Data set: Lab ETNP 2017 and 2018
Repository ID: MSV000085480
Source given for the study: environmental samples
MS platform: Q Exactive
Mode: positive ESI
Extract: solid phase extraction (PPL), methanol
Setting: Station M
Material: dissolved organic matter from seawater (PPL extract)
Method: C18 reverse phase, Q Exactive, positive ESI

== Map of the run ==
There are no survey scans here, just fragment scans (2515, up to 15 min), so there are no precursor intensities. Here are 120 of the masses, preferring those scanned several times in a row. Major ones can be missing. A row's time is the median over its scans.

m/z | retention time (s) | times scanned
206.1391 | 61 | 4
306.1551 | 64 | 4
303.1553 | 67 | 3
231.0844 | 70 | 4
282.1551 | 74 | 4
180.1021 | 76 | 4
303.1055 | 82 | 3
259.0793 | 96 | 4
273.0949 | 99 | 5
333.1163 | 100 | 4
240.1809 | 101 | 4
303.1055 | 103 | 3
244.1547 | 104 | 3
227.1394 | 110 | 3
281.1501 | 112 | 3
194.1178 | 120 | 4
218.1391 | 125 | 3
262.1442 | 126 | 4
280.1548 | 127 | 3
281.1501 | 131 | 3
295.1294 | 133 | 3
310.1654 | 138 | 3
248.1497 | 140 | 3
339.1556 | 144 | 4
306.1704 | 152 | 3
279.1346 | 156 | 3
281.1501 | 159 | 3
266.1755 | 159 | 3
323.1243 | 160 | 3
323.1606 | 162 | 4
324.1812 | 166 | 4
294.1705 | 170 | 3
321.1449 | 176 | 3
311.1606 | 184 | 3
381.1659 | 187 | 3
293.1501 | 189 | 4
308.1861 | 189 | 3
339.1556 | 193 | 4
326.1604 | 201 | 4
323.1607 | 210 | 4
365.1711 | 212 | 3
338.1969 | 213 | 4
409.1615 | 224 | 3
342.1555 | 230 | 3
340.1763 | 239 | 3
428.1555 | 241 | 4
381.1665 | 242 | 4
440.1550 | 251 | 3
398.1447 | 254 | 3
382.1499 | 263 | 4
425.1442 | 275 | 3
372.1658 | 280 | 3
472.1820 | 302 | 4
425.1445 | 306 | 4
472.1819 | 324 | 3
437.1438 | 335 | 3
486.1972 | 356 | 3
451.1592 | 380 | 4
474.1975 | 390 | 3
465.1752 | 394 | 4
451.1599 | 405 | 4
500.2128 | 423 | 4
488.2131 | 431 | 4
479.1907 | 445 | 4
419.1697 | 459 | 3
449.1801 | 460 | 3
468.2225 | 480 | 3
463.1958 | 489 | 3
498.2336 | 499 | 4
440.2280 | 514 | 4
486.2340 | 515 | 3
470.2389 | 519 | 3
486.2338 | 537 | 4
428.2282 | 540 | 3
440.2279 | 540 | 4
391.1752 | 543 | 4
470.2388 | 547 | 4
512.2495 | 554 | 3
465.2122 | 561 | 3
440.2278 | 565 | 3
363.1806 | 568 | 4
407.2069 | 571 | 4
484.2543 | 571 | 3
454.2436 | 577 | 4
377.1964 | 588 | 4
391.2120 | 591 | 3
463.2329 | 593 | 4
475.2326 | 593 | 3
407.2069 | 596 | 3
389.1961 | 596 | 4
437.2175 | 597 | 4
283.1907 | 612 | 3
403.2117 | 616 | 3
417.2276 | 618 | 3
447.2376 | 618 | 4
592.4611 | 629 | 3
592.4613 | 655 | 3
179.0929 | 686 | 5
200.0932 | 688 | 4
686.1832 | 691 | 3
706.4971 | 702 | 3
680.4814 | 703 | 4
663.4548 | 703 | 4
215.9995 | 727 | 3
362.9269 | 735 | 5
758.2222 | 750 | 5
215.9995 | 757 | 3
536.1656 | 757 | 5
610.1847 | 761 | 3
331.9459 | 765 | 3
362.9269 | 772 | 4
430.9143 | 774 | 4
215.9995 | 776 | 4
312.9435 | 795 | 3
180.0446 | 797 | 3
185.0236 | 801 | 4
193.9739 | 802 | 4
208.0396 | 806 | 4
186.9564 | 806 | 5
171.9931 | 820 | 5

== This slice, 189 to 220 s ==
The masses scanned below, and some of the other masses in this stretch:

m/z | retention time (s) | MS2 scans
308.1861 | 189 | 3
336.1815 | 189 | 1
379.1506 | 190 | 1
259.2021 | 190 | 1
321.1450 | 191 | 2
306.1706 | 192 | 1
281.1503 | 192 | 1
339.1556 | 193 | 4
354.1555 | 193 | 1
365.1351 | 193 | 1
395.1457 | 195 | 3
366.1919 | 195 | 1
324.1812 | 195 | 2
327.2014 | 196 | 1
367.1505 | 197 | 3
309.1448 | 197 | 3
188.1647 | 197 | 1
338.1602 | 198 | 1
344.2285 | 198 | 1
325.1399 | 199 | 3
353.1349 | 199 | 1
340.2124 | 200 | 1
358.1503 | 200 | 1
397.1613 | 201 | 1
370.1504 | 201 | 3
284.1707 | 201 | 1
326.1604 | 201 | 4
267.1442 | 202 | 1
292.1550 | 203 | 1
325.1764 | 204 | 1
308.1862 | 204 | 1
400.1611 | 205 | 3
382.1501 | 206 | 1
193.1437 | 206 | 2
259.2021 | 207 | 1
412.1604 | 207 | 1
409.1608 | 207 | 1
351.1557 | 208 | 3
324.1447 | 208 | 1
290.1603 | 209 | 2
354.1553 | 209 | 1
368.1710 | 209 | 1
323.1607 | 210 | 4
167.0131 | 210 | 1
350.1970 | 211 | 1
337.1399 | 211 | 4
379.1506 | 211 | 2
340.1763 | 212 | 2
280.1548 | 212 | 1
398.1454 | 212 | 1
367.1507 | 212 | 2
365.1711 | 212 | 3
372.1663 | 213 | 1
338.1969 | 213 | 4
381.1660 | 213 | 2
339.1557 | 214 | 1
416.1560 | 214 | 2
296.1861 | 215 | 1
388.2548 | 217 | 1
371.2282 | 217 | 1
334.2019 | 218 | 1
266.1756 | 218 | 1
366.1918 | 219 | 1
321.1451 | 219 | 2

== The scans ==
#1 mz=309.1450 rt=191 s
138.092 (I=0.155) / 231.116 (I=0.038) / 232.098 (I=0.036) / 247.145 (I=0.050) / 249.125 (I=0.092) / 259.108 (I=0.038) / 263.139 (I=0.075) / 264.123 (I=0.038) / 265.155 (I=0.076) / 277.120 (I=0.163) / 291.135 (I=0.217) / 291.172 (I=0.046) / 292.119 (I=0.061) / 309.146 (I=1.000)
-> Composition C15H21N2O5+; not identified further. (p = 0.99).
Peak formulas, by exact mass: m/z 138.092 C8H12NO+ | m/z 232.098 C13H14NO3+ (loss of C2H7NO2) | m/z 247.145 C14H19N2O2+ (loss of CH2O3) | m/z 259.108 C14H15N2O3+ | m/z 263.139 C14H19N2O3+ (loss of CH2O2) | m/z 264.123 C14H18NO4+ (loss of CH3NO) | m/z 265.155 C14H21N2O3+ (loss of CO2) | m/z 277.120 C14H17N2O4+ (loss of CH4O) | m/z 291.135 C15H19N2O4+ (loss of H2O) | m/z 292.119 C15H18NO5+ (loss of NH3) | m/z 309.146 precursor

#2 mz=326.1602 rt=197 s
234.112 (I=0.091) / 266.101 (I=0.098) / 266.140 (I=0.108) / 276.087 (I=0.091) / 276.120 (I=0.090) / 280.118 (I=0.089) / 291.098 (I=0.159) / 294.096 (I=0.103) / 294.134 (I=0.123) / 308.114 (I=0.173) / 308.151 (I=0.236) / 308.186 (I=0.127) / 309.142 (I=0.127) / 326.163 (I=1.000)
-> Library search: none. Formula: undetermined. Losses from the precursor: H2O to 308.151, CH4O to 294.134, C2H6O to 280.118, C2H4O2 to 266.140.

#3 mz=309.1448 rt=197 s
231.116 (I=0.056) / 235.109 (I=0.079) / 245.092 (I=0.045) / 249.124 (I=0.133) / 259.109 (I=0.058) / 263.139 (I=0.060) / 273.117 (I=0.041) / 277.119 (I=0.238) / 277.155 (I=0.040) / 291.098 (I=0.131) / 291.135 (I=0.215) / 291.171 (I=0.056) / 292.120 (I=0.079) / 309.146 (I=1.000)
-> Composition C15H21N2O5+; not identified further. (p = 0.97).
Peak formulas, by exact mass: m/z 245.092 C13H13N2O3+ | m/z 249.124 C13H17N2O3+ (loss of C2H4O2) | m/z 259.109 C14H15N2O3+ | m/z 263.139 C14H19N2O3+ (loss of CH2O2) | m/z 277.119 C14H17N2O4+ (loss of CH4O) | m/z 291.135 C15H19N2O4+ (loss of H2O) | m/z 309.146 precursor

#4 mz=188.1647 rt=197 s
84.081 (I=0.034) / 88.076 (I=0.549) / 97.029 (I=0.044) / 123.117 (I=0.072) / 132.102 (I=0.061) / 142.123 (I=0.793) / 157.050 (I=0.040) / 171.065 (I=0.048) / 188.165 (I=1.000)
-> C10H22NO2+; most likely C10H21NO2 as [M+H]+. No structure assigned. (p = 0.77).
Peak formulas, by exact mass: m/z 84.081 C5H10N+ | m/z 88.076 C4H10NO+ | m/z 123.117 C9H15+ | m/z 132.102 C6H14NO2+ (loss of C4H8) | m/z 142.123 C8H16NO+ (loss of C2H6O) | m/z 188.165 precursor

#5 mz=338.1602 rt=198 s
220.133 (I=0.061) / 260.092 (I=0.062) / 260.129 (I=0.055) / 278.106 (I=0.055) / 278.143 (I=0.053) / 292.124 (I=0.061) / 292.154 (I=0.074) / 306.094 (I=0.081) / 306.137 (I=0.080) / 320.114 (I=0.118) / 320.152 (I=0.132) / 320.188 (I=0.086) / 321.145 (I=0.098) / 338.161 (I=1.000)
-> Ion formula probably C17H24NO6+.

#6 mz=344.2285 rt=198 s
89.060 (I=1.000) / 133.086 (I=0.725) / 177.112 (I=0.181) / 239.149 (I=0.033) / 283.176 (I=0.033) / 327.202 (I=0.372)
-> heptaethylene glycol, OCCOCCOCCOCCOCCOCCOCCO; C14H30O8, [M+NH4]+. No standard was run. (p = 0.96). Class: Organooxygen compounds.
Peak formulas, by exact mass: m/z 89.060 C4H9O2+ (*CCOCCO) | m/z 133.086 C6H13O3+ (*CCOCCOCCO) | m/z 177.112 C8H17O4+ (*CCOCCOCCOCCO) | m/z 327.202 C14H31O8+ (loss of NH3)
Possible structures for C14H30O8 [M+NH4]+ (probability): heptaethylene glycol, OCCOCCOCCOCCOCCOCCOCCO (0.96) | other (0.04)

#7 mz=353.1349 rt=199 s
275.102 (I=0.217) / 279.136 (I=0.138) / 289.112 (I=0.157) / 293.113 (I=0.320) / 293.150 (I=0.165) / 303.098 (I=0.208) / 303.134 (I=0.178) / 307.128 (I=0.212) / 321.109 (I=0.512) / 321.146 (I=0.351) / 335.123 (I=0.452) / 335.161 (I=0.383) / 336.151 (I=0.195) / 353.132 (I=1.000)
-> Ion formula probably C16H21N2O7+. (p = 0.72).
Peak formulas, by exact mass: m/z 293.113 C14H17N2O5+ (loss of C2H4O2) | m/z 303.098 C15H15N2O5+ | m/z 307.128 C15H19N2O5+ (loss of CH2O2) | m/z 321.109 C15H17N2O6+ (loss of CH4O) | m/z 335.123 C16H19N2O6+ (loss of H2O) | m/z 353.132 precursor

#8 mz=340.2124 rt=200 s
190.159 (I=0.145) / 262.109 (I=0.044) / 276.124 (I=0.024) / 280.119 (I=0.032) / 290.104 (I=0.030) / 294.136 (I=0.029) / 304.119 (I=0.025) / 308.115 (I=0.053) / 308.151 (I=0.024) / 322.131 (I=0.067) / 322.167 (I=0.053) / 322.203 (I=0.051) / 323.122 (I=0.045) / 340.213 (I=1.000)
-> Ion formula probably C18H30NO5+. Another ion of the same compound would help confirm this.

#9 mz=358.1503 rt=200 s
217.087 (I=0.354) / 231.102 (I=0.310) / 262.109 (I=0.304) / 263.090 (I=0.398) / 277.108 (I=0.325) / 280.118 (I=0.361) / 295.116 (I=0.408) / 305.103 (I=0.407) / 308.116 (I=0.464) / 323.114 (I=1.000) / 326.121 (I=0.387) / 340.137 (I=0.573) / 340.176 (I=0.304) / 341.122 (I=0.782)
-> Composition C16H24NO8+; not identified further. (p = 1.00).
Peak formulas, by exact mass: m/z 217.087 C13H13O3+ | m/z 231.102 C14H15O3+ | m/z 277.108 C15H17O5+ | m/z 280.118 C14H18NO5+ (loss of C2H6O3) | m/z 305.103 C16H17O6+ (loss of 2 H2O + NH3) | m/z 323.114 C16H19O7+ (loss of H2O + NH3) | m/z 341.122 C16H21O8+ (loss of NH3)

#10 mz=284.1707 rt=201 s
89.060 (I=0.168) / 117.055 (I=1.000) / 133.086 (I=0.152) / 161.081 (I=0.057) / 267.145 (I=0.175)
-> Tentatively COC(=O)COCCOCCOCCOCCO (C11H22O7, [M+NH4]+). (p = 0.69). Class: Carboxylic acids and derivatives.
Peak formulas, by exact mass: m/z 89.060 C4H9O2+ | m/z 117.055 C5H9O3+ | m/z 133.086 C6H13O3+ | m/z 267.145 C11H23O7+ (loss of NH3)
Possible structures for C11H22O7 [M+NH4]+ (probability): COC(=O)COCCOCCOCCOCCO (0.69) | other (0.31)

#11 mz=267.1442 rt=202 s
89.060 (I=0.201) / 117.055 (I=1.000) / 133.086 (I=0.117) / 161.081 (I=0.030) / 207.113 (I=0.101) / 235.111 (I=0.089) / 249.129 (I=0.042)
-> Appears at about the same time as scan 10, and together they fit one molecule, C11H22O7, as [M+NH4]+ there and [M+H]+ here. That would make the ion C11H23O7+.
Peak formulas, by exact mass: m/z 89.060 C4H9O2+ | m/z 117.055 C5H9O3+ | m/z 133.086 C6H13O3+
Possible structures for C11H22O7 [M+H]+ (probability): COC(=O)COCCOCCOCCOCCO (0.22) | other (0.78)

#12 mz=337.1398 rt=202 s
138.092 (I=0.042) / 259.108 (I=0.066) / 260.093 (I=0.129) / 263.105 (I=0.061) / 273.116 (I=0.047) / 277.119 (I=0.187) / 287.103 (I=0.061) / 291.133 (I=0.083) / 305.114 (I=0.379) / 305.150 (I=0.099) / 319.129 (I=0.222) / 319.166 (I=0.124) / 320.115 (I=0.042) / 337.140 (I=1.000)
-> Ion formula probably C16H21N2O6+. (p = 0.81).
Peak formulas, by exact mass: m/z 138.092 C8H12NO+ | m/z 259.108 C14H15N2O3+ (loss of C2H6O3) | m/z 260.093 C14H14NO4+ (loss of C2H7NO2) | m/z 277.119 C14H17N2O4+ (loss of C2H4O2) | m/z 287.103 C15H15N2O4+ | m/z 291.133 C15H19N2O4+ (loss of CH2O2) | m/z 305.114 C15H17N2O5+ (loss of CH4O) | m/z 319.129 C16H19N2O5+ (loss of H2O) | m/z 337.140 precursor

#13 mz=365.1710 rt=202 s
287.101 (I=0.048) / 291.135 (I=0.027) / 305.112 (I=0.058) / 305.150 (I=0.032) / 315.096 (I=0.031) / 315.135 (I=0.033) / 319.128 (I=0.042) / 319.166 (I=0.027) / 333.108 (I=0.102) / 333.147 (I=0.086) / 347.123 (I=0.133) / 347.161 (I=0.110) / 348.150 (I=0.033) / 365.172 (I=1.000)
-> Ion formula probably C18H25N2O6+. Another ion of the same compound would help confirm this.

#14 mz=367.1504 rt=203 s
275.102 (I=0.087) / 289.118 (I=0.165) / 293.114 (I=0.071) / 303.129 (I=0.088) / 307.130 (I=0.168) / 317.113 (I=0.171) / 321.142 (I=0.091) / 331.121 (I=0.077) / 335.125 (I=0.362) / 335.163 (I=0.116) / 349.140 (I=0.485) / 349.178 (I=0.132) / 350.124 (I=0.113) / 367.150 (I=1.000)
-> Ion formula probably C17H23N2O7+. (p = 0.64).
Peak formulas, by exact mass: m/z 275.102 C14H15N2O4+ (loss of C3H8O3) | m/z 289.118 C15H17N2O4+ (loss of C2H6O3) | m/z 293.114 C14H17N2O5+ (loss of C3H6O2) | m/z 307.130 C15H19N2O5+ (loss of C2H4O2) | m/z 317.113 C16H17N2O5+ | m/z 335.125 C16H19N2O6+ (loss of CH4O) | m/z 349.140 C17H21N2O6+ (loss of H2O) | m/z 350.124 C17H20NO7+ (loss of NH3) | m/z 367.150 precursor

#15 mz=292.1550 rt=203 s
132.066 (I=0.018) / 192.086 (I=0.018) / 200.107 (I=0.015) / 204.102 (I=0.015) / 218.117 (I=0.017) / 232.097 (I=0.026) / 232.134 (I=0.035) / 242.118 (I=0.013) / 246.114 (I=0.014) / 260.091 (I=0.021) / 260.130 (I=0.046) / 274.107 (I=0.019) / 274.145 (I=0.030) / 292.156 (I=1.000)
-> Composition C16H22NO4+; not identified further. (p = 0.97).
Peak formulas, by exact mass: m/z 132.066 C5H10NO3+ | m/z 200.107 C13H14NO+ (loss of C3H8O3) | m/z 204.102 C12H14NO2+ (loss of C4H8O2) | m/z 218.117 C13H16NO2+ (loss of C3H6O2) | m/z 232.097 C13H14NO3+ (loss of C3H8O) | m/z 232.134 C14H18NO2+ (loss of C2H4O2) | m/z 242.118 C15H16NO2+ | m/z 246.114 C14H16NO3+ (loss of C2H6O) | m/z 260.130 C15H18NO3+ (loss of CH4O) | m/z 292.156 precursor

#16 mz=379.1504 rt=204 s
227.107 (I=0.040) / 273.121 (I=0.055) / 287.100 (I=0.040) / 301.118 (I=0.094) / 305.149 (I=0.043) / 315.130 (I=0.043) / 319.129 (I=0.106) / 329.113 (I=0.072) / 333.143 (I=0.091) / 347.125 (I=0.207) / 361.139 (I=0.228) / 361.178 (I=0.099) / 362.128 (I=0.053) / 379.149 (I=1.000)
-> Ion formula probably C18H23N2O7+. (p = 0.80).
Peak formulas, by exact mass: m/z 227.107 C15H15O2+ | m/z 273.121 C12H19NO6+• | m/z 287.100 C12H17NO7+• | m/z 301.118 C16H17N2O4+ (loss of C2H6O3) | m/z 305.149 C16H21N2O4+ (loss of C2H2O3) | m/z 319.129 C16H19N2O5+ (loss of C2H4O2) | m/z 329.113 C17H17N2O5+ | m/z 347.125 C17H19N2O6+ (loss of CH4O) | m/z 361.139 C18H21N2O6+ (loss of H2O) | m/z 379.149 precursor

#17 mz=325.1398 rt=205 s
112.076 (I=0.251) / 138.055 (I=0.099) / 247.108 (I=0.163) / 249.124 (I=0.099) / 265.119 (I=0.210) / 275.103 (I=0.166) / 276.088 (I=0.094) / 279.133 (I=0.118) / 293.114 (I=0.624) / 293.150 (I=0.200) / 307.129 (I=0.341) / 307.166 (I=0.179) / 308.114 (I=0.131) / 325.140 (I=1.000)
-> Composition C15H21N2O6+; not identified further. (p = 0.95).
Peak formulas, by exact mass: m/z 112.076 C6H10NO+ | m/z 138.055 C7H8NO2+ | m/z 247.108 C13H15N2O3+ (loss of C2H6O3) | m/z 249.124 C13H17N2O3+ (loss of C2H4O3) | m/z 265.119 C13H17N2O4+ (loss of C2H4O2) | m/z 275.103 C14H15N2O4+ | m/z 276.088 C14H14NO5+ | m/z 293.114 C14H17N2O5+ (loss of CH4O) | m/z 307.129 C15H19N2O5+ (loss of H2O) | m/z 308.114 C15H18NO6+ (loss of NH3) | m/z 325.140 precursor

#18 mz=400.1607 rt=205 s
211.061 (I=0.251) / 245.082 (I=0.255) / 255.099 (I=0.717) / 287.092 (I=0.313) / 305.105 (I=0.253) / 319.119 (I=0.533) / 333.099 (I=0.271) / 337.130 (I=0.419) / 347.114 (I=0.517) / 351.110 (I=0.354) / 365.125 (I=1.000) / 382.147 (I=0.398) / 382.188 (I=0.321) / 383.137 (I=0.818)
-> Composition C18H26NO9+; not identified further. (p = 1.00).
Peak formulas, by exact mass: m/z 211.061 C10H11O5+ | m/z 287.092 C16H15O5+ | m/z 319.119 C17H19O6+ | m/z 347.114 C18H19O7+ (loss of 2 H2O + NH3) | m/z 365.125 C18H21O8+ (loss of H2O + NH3)

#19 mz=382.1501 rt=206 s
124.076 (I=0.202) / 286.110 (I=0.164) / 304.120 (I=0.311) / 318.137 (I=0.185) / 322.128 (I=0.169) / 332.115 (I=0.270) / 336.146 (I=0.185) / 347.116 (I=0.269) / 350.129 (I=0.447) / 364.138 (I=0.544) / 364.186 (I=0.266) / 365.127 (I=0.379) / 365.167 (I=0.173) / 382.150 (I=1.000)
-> Ion formula probably C18H24NO8+. A better scan would help confirm this.

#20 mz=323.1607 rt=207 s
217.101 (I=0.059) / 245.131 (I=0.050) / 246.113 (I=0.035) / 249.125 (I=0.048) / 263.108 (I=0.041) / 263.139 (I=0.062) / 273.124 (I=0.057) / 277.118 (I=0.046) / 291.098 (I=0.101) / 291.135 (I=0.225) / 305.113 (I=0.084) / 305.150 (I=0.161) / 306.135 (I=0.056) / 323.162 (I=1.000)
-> Ion formula probably C16H23N2O5+. (p = 0.81).
Peak formulas, by exact mass: m/z 246.113 C14H16NO3+ (loss of C2H7NO2) | m/z 249.125 C13H17N2O3+ (loss of C3H6O2) | m/z 263.139 C14H19N2O3+ (loss of C2H4O2) | m/z 273.124 C15H17N2O3+ | m/z 291.135 C15H19N2O4+ (loss of CH4O) | m/z 305.150 C16H21N2O4+ (loss of H2O) | m/z 306.135 C16H20NO5+ (loss of NH3) | m/z 323.162 precursor

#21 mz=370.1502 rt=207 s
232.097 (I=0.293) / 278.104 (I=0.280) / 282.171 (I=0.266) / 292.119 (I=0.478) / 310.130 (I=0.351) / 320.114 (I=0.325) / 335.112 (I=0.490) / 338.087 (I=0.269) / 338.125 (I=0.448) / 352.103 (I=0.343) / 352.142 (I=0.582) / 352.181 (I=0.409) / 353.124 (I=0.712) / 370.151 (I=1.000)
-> Composition C17H24NO8+; not identified further. (p = 0.99).
Peak formulas, by exact mass: m/z 232.097 C13H14NO3+ | m/z 282.171 C15H24NO4+ (loss of C2O4) | m/z 292.119 C15H18NO5+ (loss of C2H6O3) | m/z 310.130 C15H20NO6+ (loss of C2H4O2) | m/z 320.114 C16H18NO6+ | m/z 335.112 C17H19O7+ (loss of H2O + NH3) | m/z 338.125 C16H20NO7+ (loss of CH4O) | m/z 353.124 C17H21O8+ (loss of NH3) | m/z 370.151 precursor

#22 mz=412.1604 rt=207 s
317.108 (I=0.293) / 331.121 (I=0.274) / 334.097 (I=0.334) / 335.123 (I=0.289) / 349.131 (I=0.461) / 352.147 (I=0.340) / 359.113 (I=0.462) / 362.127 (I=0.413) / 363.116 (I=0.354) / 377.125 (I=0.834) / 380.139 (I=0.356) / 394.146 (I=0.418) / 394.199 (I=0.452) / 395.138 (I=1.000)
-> Composition C19H26NO9+; not identified further.

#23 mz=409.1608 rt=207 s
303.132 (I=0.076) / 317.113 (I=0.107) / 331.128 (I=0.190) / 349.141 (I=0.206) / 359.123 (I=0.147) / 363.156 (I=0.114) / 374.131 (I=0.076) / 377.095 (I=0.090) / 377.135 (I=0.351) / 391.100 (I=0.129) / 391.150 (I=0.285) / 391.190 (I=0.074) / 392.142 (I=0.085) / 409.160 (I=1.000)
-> Ion formula probably C19H25N2O8+. Another ion of the same compound would help confirm this. (p = 0.63).
Peak formulas, by exact mass: m/z 303.132 C13H21NO7+• | m/z 317.113 C16H17N2O5+ (loss of C3H8O3) | m/z 331.128 C14H21NO8+• | m/z 349.141 C17H21N2O6+ (loss of C2H4O2) | m/z 359.123 C18H19N2O6+ | m/z 363.156 C18H23N2O6+ (loss of CH2O2) | m/z 377.135 C18H21N2O7+ (loss of CH4O) | m/z 391.150 C19H23N2O7+ (loss of H2O) | m/z 409.160 precursor

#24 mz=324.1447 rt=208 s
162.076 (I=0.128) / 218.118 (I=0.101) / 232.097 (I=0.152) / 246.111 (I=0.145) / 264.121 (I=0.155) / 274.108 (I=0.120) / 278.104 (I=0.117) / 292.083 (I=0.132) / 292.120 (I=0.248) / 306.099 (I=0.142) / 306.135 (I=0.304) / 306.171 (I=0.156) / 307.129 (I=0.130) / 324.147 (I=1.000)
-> C16H22NO6+; most likely C16H21NO6 as [M+H]+. No structure assigned.

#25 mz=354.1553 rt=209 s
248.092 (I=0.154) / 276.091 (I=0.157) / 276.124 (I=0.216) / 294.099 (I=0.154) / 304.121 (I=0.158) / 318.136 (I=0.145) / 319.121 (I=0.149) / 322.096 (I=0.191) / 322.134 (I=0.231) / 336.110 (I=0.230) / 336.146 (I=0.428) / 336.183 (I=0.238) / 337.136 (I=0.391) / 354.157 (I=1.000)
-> Ion formula probably C17H24NO7+. This spectrum alone may not be enough to confirm it.

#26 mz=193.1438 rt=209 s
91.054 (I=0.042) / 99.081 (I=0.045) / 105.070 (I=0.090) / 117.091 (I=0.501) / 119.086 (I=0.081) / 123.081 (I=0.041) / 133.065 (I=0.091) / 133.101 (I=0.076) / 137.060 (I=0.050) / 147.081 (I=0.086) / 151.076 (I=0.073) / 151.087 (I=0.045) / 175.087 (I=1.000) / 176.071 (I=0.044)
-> C9H21O4+; most likely C9H20O4 as [M+H]+. No structure assigned. Much of the strong signal is not assigned to this ion.

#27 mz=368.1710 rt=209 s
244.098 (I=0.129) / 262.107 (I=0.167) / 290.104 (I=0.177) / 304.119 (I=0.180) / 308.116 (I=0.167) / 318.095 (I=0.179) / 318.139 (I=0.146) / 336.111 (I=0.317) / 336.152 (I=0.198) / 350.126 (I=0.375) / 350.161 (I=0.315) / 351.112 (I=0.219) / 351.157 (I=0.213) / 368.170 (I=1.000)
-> Ion formula probably C18H26NO7+. Another ion of the same compound would help confirm this.

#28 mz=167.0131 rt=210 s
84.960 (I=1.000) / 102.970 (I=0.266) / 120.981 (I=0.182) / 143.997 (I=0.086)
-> Reads as inorganic or metal-containing ion. (p = 0.80)

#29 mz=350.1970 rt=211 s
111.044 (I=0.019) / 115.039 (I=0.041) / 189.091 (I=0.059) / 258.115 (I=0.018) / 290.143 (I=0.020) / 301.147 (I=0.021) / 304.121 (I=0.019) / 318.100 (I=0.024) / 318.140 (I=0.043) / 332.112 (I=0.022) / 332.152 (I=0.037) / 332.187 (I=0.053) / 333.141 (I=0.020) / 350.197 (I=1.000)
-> Ion formula probably C19H28NO5+. Another ion of the same compound would help confirm this.

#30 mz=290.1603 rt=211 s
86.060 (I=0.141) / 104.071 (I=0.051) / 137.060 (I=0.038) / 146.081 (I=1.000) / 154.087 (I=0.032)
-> Ion formula probably C13H24NO6+. A better scan would help confirm this. (p = 0.89).
Peak formulas, by exact mass: m/z 86.060 C4H8NO+ | m/z 104.071 C4H10NO2+ | m/z 146.081 C6H12NO3+

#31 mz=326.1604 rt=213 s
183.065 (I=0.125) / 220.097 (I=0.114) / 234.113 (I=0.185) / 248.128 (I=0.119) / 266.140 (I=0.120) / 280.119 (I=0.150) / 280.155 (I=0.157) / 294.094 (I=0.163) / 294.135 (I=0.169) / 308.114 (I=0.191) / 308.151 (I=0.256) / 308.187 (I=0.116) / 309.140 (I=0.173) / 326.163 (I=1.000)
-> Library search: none. Formula: undetermined. Losses from the precursor: CH4O to 294.135, CH2O2 to 280.155, C2H6O to 280.119, C2H4O2 to 266.140.

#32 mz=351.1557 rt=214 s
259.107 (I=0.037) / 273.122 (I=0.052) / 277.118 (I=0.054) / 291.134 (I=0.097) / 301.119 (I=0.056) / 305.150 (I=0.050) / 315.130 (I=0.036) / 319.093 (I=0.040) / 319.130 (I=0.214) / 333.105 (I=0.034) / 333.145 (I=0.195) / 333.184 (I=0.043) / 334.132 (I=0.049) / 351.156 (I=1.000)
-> Ion formula probably C17H23N2O6+. A better scan would help confirm this. (p = 0.78).
Peak formulas, by exact mass: m/z 277.118 C14H17N2O4+ (loss of C3H6O2) | m/z 291.134 C15H19N2O4+ (loss of C2H4O2) | m/z 301.119 C16H17N2O4+ | m/z 305.150 C16H21N2O4+ (loss of CH2O2) | m/z 319.130 C16H19N2O5+ (loss of CH4O) | m/z 333.145 C17H21N2O5+ (loss of H2O) | m/z 351.156 precursor

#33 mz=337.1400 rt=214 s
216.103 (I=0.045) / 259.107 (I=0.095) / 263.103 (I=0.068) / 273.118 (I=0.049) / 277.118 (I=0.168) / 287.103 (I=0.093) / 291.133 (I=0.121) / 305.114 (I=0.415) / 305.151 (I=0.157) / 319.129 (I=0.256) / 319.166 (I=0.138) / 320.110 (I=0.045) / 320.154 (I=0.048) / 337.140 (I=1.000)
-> Ion formula probably C16H21N2O6+. (p = 0.81).
Peak formulas, by exact mass: m/z 216.103 C13H14NO2+ | m/z 259.107 C14H15N2O3+ (loss of C2H6O3) | m/z 263.103 C13H15N2O4+ (loss of C3H6O2) | m/z 277.118 C14H17N2O4+ (loss of C2H4O2) | m/z 287.103 C15H15N2O4+ | m/z 305.114 C15H17N2O5+ (loss of CH4O) | m/z 319.129 C16H19N2O5+ (loss of H2O) | m/z 337.140 precursor

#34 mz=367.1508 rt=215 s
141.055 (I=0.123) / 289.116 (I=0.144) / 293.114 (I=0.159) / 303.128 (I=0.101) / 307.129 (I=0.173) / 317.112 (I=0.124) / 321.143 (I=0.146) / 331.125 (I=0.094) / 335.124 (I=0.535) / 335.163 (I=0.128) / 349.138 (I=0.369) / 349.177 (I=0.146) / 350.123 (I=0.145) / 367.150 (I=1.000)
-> C17H23N2O7+; most likely C17H22N2O7 as [M+H]+. No structure assigned. A better scan would help confirm this. (p = 0.79).
Peak formulas, by exact mass: m/z 141.055 C7H9O3+ | m/z 289.116 C12H19NO7+• | m/z 293.114 C14H17N2O5+ (loss of C3H6O2) | m/z 307.129 C15H19N2O5+ (loss of C2H4O2) | m/z 335.124 C16H19N2O6+ (loss of CH4O) | m/z 350.123 C17H20NO7+ (loss of NH3) | m/z 367.150 precursor

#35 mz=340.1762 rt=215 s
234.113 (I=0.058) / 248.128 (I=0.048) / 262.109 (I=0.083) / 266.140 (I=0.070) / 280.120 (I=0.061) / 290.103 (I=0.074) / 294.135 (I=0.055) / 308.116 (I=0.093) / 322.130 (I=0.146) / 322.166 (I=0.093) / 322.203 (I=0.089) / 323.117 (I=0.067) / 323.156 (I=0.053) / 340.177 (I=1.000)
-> Ion formula probably C17H26NO6+. Another ion of the same compound would help confirm this.

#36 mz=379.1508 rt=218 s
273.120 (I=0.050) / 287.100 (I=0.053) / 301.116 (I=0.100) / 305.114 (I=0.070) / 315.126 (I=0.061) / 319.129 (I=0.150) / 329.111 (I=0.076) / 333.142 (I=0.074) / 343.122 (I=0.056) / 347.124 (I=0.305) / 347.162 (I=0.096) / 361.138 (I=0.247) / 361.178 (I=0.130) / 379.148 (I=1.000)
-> Ion formula probably C18H23N2O7+. (p = 0.88).
Peak formulas, by exact mass: m/z 273.120 C12H19NO6+• | m/z 287.100 C12H17NO7+• | m/z 301.116 C13H19NO7+• | m/z 305.114 C15H17N2O5+ (loss of C3H6O2) | m/z 319.129 C16H19N2O5+ (loss of C2H4O2) | m/z 347.124 C17H19N2O6+ (loss of CH4O) | m/z 379.148 precursor

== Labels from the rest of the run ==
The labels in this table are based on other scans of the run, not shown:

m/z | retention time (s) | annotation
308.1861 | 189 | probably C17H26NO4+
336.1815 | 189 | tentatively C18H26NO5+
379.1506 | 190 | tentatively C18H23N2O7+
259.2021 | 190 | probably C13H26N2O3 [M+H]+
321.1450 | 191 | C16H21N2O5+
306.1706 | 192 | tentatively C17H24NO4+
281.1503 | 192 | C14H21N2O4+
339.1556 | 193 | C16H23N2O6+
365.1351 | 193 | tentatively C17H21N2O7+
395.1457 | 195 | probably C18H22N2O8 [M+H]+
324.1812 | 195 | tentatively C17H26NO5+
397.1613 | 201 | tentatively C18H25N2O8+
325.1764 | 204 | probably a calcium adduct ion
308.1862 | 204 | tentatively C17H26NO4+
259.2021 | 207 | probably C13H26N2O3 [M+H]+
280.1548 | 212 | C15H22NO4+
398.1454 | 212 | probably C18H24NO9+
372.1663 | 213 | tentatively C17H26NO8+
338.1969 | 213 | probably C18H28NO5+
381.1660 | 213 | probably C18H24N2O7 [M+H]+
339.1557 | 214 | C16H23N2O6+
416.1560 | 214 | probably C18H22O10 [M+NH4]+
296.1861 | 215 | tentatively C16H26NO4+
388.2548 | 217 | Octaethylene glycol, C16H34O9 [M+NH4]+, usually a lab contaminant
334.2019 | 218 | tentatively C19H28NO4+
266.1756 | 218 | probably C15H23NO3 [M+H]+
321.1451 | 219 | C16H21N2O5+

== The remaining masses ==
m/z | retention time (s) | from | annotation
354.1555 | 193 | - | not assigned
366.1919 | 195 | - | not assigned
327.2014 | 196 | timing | probably [M+H]+ of the molecule that gives 344.2285 (heptaethylene glycol), usually a lab contaminant
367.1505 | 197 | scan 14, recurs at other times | tentatively C17H23N2O7+ (perhaps background, or a peak's tail)
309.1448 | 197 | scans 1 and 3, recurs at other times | C15H21N2O5+ (perhaps background, or a peak's tail)
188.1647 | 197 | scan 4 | probably C10H21NO2 [M+H]+
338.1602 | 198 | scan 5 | tentatively C17H24NO6+
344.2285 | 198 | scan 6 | heptaethylene glycol, C14H30O8 [M+NH4]+, usually a lab contaminant
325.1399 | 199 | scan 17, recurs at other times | C15H21N2O6+ (perhaps background, or a peak's tail)
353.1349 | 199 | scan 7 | tentatively C16H21N2O7+
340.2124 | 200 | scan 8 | tentatively C18H30NO5+
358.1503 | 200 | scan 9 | C16H24NO8+
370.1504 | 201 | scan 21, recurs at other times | C17H24NO8+ (perhaps background, or a peak's tail)
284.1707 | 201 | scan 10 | tentatively COC(=O)COCCOCCOCCOCCO, C11H22O7 [M+NH4]+, usually a lab contaminant
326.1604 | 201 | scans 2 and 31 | not assigned
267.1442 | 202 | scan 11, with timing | probably [M+H]+ of the molecule that gives 284.1707 (tentatively COC(=O)COCCOCCOCCOCCO), usually a lab contaminant
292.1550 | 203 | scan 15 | C16H22NO4+
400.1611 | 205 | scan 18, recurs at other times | C18H26NO9+ (perhaps background, or a peak's tail)
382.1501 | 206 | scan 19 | tentatively C18H24NO8+
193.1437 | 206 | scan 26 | probably C9H20O4 [M+H]+ (the spectrum may be mixed)
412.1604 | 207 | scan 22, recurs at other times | probably C19H26NO9+ (perhaps background, or a peak's tail)
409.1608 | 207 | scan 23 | tentatively C19H25N2O8+
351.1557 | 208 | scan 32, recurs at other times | tentatively C17H23N2O6+ (perhaps background, or a peak's tail)
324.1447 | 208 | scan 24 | probably C16H21NO6 [M+H]+
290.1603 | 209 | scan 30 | tentatively C13H24NO6+
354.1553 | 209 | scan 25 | tentatively C17H24NO7+
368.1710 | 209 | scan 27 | tentatively C18H26NO7+
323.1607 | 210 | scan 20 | tentatively C16H23N2O5+
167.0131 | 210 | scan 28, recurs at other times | probably an inorganic or metal-containing ion (perhaps background, or a peak's tail)
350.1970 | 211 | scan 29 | tentatively C19H28NO5+
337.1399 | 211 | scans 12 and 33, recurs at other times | tentatively C16H21N2O6+ (perhaps background, or a peak's tail)
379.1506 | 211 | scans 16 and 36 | tentatively C18H23N2O7+
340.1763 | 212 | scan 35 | tentatively C17H26NO6+
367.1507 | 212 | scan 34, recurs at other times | probably C17H22N2O7 [M+H]+ (perhaps background, or a peak's tail)
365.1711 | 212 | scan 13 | tentatively C18H25N2O6+
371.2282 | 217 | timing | probably [M+H]+ of the molecule that gives 388.2548 (Octaethylene glycol), usually a lab contaminant
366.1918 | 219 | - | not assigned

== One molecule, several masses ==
- At 198 s, 2 masses probably come from one molecule, heptaethylene glycol (C14H30O8), usually a lab contaminant: 344.2285 [M+NH4]+ and 327.2014 [M+H]+.
- At 201 s, 2 masses probably come from one molecule, tentatively COC(=O)COCCOCCOCCOCCO (C11H22O7), usually a lab contaminant: 284.1707 [M+NH4]+ and 267.1442 [M+H]+.
- At 217 s, 2 masses probably come from one molecule, Octaethylene glycol (C16H34O9), usually a lab contaminant: 388.2548 [M+NH4]+ and 371.2282 [M+H]+.